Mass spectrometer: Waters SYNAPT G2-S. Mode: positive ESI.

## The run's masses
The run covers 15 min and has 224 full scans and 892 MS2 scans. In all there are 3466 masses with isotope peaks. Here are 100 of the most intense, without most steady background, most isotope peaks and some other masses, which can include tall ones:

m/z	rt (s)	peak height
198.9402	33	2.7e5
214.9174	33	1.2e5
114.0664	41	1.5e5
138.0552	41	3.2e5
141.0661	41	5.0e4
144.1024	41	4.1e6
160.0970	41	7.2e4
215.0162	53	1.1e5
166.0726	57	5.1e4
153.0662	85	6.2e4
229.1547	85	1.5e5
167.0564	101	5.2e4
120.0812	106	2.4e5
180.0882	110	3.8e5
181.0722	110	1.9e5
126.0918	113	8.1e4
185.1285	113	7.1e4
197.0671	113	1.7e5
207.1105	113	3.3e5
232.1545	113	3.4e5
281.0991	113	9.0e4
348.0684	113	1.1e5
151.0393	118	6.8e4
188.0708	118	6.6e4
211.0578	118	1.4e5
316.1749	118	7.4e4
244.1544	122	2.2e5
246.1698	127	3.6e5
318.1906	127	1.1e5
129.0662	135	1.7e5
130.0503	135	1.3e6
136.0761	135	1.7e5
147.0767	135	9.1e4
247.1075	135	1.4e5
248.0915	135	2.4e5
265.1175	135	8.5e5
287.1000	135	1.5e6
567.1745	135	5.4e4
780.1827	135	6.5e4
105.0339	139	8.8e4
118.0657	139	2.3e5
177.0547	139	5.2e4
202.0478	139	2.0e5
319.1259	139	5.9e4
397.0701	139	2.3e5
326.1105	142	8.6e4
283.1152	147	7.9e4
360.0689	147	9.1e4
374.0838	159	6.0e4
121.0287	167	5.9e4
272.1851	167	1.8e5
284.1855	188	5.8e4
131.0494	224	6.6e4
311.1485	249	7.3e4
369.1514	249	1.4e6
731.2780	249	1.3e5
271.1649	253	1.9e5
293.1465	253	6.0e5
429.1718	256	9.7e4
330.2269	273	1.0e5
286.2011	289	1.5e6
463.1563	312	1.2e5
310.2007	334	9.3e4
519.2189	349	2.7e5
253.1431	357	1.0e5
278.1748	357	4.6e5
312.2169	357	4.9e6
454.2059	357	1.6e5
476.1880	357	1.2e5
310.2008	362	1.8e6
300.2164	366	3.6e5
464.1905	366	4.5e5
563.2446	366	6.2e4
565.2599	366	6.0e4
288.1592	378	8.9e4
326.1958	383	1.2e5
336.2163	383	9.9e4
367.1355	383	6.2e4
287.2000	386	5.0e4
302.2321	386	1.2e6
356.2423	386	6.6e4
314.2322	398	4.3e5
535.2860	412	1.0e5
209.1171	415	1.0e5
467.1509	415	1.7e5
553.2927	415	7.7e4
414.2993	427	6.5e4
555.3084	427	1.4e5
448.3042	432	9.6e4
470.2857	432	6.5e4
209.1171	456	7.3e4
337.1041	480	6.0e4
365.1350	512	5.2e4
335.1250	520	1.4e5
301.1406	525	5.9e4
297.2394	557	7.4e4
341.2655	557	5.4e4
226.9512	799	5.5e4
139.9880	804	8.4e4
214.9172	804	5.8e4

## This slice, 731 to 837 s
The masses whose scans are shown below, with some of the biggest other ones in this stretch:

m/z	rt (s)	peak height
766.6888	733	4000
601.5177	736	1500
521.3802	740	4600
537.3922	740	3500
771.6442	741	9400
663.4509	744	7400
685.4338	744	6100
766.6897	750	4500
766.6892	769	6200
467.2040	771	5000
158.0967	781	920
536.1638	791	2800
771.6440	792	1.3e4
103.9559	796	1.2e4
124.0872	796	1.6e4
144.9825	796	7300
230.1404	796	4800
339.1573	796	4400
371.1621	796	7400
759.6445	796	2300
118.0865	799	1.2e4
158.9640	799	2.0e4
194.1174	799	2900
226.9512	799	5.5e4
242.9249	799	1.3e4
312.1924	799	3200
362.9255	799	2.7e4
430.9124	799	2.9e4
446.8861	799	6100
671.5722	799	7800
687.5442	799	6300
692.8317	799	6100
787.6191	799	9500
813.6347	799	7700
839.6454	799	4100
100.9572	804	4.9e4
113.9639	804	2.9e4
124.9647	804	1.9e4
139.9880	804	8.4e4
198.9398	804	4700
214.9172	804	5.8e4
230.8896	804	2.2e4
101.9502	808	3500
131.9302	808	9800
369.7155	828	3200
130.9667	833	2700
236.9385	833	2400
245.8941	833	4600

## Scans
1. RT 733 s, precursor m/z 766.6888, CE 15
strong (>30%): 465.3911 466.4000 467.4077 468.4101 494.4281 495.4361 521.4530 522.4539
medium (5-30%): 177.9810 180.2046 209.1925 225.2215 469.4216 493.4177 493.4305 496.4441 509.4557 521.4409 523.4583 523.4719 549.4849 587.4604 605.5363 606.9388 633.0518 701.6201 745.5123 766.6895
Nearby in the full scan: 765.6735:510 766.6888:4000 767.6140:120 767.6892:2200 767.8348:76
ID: Best ion formula, uncertain: C47H92NO6+. (p = 0.88). Class: Glycerolipids.
Peaks:
225.2215 C15H29O+
465.3911 C29H53O4+
467.4077 C29H55O4+
469.4216 C29H57O4+
509.4557 C32H61O4+
521.4530 C33H61O4+
522.4539 C32H60NO4+
523.4719 C33H63O4+
549.4849 C35H65O4+
766.6895 C47H92NO6+ (precursor)

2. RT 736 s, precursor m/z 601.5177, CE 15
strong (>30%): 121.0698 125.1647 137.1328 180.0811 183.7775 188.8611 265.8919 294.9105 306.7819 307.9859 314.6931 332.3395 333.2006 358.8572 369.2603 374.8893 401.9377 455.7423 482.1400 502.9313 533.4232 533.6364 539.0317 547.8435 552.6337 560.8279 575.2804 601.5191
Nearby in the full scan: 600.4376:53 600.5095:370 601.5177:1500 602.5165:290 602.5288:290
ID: Best ion formula, uncertain: C39H69O4+. A better scan would help confirm this. Some main peaks are unassigned, so the spectrum may be mixed.

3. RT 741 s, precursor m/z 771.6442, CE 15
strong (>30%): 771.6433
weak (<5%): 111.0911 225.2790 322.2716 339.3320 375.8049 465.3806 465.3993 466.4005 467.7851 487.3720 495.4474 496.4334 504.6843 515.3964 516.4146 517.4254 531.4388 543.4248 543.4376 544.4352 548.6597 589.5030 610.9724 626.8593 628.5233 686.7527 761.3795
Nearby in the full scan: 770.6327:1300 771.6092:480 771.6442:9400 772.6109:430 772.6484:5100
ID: Best ion formula, uncertain: C47H88NaO6+. This ion alone may not settle the call.

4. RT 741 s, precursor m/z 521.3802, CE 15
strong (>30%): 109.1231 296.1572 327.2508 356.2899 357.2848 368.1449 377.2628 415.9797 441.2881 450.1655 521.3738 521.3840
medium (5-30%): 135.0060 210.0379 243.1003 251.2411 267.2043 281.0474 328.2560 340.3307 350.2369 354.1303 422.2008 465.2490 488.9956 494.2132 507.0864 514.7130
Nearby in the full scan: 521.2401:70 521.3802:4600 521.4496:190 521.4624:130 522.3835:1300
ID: Best ion formula, uncertain: C29H54NaO6+. A better scan would help confirm this. Some main peaks are unassigned, so the spectrum may be mixed.

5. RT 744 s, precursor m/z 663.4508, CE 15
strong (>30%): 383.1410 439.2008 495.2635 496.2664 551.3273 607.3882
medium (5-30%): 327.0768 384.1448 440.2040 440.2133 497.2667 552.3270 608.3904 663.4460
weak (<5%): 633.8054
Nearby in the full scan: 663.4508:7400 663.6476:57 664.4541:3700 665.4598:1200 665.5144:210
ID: C42H63O4P, seen as [M+H]+. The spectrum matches Tris(2,4-di-tert-butylphenyl)phosphate, CC(C)(C)c1ccc(OP(=O)(Oc2ccc(C(C)(C)C)cc2C(C)(C)C)Oc2ccc(C(C)(C)C)cc2C(C)(C)C)c(C(C)(C)C)c1 (MSI level 2). Belongs to Organic acids and derivatives / Organic phosphoric acids and derivatives.
Peaks:
327.0768 C18H16O4P+
383.1410 C22H24O4P+
439.2008 C26H32O4P+
495.2635 C30H40O4P+
551.3273 C34H48O4P+
607.3882 C38H56O4P+ (C4H8 lost)

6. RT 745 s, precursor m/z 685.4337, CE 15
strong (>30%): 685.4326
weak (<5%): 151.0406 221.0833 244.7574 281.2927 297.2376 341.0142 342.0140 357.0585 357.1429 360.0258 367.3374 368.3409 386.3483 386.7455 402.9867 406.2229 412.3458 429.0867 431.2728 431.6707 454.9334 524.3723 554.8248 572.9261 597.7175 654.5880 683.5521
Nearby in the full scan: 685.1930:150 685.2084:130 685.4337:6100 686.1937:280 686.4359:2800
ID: Comes out with scan 5, and together they fit one molecule, C42H63O4P, as [M+H]+ there and [M+Na]+ here. So this ion is probably C42H63NaO4P+.

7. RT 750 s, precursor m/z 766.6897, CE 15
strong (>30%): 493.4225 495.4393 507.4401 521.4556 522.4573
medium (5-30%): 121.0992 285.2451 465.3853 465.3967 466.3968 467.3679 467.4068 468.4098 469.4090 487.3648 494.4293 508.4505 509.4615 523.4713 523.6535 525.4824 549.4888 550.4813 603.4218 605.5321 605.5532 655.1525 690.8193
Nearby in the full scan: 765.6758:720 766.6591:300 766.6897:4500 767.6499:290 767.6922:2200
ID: The ion is C47H92NO6+. (p = 0.97). Class: Glycerolipids.
Peaks:
465.3967 C29H53O4+
467.4068 C29H55O4+
493.4225 C31H57O4+
495.4393 C31H59O4+
507.4401 C32H59O4+
521.4556 C33H61O4+
523.4713 C33H63O4+
549.4888 C35H65O4+
550.4813 C34H64NO4+
605.5532 C39H73O4+

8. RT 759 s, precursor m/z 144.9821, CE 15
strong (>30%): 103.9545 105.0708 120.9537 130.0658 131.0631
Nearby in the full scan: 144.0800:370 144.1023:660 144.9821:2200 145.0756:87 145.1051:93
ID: Best ion formula, uncertain: C5H2N2NaS+. A better scan would help confirm this. Some main peaks are unassigned, so the spectrum may be mixed.

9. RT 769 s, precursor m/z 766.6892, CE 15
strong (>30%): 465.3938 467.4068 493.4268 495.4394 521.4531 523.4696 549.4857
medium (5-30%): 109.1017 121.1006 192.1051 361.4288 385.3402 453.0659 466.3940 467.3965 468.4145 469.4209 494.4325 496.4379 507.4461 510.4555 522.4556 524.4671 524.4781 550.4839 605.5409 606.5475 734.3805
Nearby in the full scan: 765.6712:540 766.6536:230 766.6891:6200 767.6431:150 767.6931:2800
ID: The ion is C47H92NO6+. (p = 0.97). Class: Glycerolipids.
Peaks:
109.1017 C8H13+
121.1006 C9H13+
465.3938 C29H53O4+
467.4068 C29H55O4+
493.4268 C31H57O4+
495.4394 C31H59O4+
496.4379 C30H58NO4+
510.4555 C31H60NO4+
521.4531 C33H61O4+
523.4696 C33H63O4+
524.4671 C32H62NO4+
549.4857 C35H65O4+
550.4839 C34H64NO4+
606.5475 C38H72NO4+

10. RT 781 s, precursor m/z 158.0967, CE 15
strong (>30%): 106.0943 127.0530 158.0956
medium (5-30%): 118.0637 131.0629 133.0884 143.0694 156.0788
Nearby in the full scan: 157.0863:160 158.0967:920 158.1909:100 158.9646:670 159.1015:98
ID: Best ion formula, uncertain: C11H12N+.

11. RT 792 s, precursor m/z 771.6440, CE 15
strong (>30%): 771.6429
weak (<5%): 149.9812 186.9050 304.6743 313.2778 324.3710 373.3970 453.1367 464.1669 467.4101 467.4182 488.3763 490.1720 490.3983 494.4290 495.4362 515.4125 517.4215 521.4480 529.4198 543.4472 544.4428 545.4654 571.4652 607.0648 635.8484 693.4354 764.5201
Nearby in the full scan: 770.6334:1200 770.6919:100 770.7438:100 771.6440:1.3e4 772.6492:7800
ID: Best ion formula, uncertain: C47H88NaO6+. The call may need more than this one scan.

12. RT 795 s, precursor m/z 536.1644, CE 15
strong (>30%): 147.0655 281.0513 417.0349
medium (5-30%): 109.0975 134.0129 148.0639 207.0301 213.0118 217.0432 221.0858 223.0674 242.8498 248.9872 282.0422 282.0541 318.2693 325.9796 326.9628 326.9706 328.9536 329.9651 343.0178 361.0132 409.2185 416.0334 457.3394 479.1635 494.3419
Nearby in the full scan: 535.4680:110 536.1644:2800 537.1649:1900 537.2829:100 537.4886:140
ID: Reads as siloxane background ion. A better scan would help confirm this. (p = 0.93)

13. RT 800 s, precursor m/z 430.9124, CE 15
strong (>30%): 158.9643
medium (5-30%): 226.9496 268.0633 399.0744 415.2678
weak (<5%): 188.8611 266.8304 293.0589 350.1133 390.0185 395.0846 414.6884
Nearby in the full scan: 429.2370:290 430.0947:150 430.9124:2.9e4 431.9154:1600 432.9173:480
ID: Reads as salt cluster ion. A better scan would help confirm this. (p = 0.89)

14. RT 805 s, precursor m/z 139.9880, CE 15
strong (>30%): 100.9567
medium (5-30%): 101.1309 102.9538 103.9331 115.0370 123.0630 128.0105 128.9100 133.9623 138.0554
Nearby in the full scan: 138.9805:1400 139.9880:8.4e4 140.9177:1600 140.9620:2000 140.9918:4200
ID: Reads as inorganic or metal-containing ion. A better scan would help confirm this. (p = 0.78)

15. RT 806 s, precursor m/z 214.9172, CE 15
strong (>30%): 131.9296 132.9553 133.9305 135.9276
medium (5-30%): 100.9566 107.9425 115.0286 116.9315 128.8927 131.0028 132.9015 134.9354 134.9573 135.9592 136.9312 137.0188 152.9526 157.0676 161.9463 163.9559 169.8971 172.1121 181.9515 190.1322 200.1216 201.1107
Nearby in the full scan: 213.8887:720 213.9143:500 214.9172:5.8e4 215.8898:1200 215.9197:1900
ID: Reads as inorganic or metal-containing ion. A better scan would help confirm this. (p = 0.78)

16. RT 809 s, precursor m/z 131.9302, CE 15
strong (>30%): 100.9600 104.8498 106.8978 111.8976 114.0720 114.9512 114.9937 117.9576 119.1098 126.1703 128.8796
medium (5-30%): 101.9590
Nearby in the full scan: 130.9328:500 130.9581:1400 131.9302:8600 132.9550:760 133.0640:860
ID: Reads as inorganic or metal-containing ion. A better scan would help confirm this. (p = 0.76)

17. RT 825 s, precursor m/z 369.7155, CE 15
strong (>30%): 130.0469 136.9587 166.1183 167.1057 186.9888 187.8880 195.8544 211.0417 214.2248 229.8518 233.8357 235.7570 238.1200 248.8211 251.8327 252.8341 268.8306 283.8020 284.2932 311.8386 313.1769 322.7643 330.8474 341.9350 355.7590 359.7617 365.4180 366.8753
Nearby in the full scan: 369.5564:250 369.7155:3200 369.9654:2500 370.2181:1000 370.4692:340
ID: Reads as multiply charged ion. This ion alone may not settle the call. (p = 0.90) The spectrum may be mixed.

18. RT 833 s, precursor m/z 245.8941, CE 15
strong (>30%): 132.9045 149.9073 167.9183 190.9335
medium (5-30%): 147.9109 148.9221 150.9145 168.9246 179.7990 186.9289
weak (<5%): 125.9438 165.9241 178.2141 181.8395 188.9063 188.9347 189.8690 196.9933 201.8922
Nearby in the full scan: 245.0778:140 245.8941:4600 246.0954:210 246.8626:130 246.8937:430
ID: Reads as inorganic or metal-containing ion. (p = 0.80)

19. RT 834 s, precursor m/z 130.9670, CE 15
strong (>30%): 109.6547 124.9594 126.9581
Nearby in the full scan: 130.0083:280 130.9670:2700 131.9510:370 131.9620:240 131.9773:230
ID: Reads as inorganic or metal-containing ion. A better scan would help confirm this. (p = 0.78)

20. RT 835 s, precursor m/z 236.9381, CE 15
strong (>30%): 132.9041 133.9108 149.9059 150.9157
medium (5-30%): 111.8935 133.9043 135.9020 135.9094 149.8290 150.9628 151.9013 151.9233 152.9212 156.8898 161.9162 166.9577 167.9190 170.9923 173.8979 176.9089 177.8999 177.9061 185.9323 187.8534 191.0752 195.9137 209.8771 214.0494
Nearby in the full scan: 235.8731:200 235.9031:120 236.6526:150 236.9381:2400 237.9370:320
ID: Reads as inorganic or metal-containing ion. (p = 0.80)

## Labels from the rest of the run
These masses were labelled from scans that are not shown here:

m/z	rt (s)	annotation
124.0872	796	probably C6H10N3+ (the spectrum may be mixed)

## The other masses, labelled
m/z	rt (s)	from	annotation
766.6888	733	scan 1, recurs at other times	tentatively C47H92NO6+ (perhaps background, or a peak's tail)
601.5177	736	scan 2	tentatively C39H69O4+ (the spectrum may be mixed)
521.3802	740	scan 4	tentatively C29H54NaO6+ (the spectrum may be mixed)
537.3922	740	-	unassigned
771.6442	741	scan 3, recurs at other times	tentatively C47H88NaO6+ (perhaps background, or a peak's tail)
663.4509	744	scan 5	putatively Tris(2,4-di-tert-butylphenyl)phosphate, C42H63O4P [M+H]+, usually a lab contaminant
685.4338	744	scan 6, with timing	probably [M+Na]+ of the molecule that gives 663.4509 (putatively Tris(2,4-di-tert-butylphenyl)phosphate), usually a lab contaminant
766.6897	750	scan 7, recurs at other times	C47H92NO6+ (perhaps background, or a peak's tail)
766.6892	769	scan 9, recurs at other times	C47H92NO6+ (perhaps background, or a peak's tail)
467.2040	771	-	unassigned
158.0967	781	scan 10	tentatively C11H12N+
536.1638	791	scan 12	probably a siloxane background ion
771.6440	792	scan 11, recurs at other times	tentatively C47H88NaO6+ (perhaps background, or a peak's tail)
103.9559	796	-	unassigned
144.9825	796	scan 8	tentatively C5H2N2NaS+ (the spectrum may be mixed)
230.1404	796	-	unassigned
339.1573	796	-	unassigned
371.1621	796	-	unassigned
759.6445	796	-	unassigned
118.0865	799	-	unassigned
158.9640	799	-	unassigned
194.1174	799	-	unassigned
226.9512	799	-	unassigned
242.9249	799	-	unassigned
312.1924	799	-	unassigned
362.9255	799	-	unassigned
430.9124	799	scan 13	probably a salt cluster ion
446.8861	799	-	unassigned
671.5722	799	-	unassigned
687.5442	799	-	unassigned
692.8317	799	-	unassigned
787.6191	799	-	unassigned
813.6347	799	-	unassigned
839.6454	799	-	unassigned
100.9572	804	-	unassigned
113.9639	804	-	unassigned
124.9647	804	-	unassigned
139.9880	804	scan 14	probably an inorganic or metal-containing ion
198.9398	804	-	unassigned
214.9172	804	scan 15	probably an inorganic or metal-containing ion
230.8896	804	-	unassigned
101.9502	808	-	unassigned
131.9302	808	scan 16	probably an inorganic or metal-containing ion
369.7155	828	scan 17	probably a multiply charged ion
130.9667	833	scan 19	probably an inorganic or metal-containing ion
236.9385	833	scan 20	probably an inorganic or metal-containing ion
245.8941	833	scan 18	probably an inorganic or metal-containing ion

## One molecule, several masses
- At 744 s, 2 masses probably come from one molecule, putatively Tris(2,4-di-tert-butylphenyl)phosphate (C42H63O4P), usually a lab contaminant: 663.4509 [M+H]+ and 685.4338 [M+Na]+.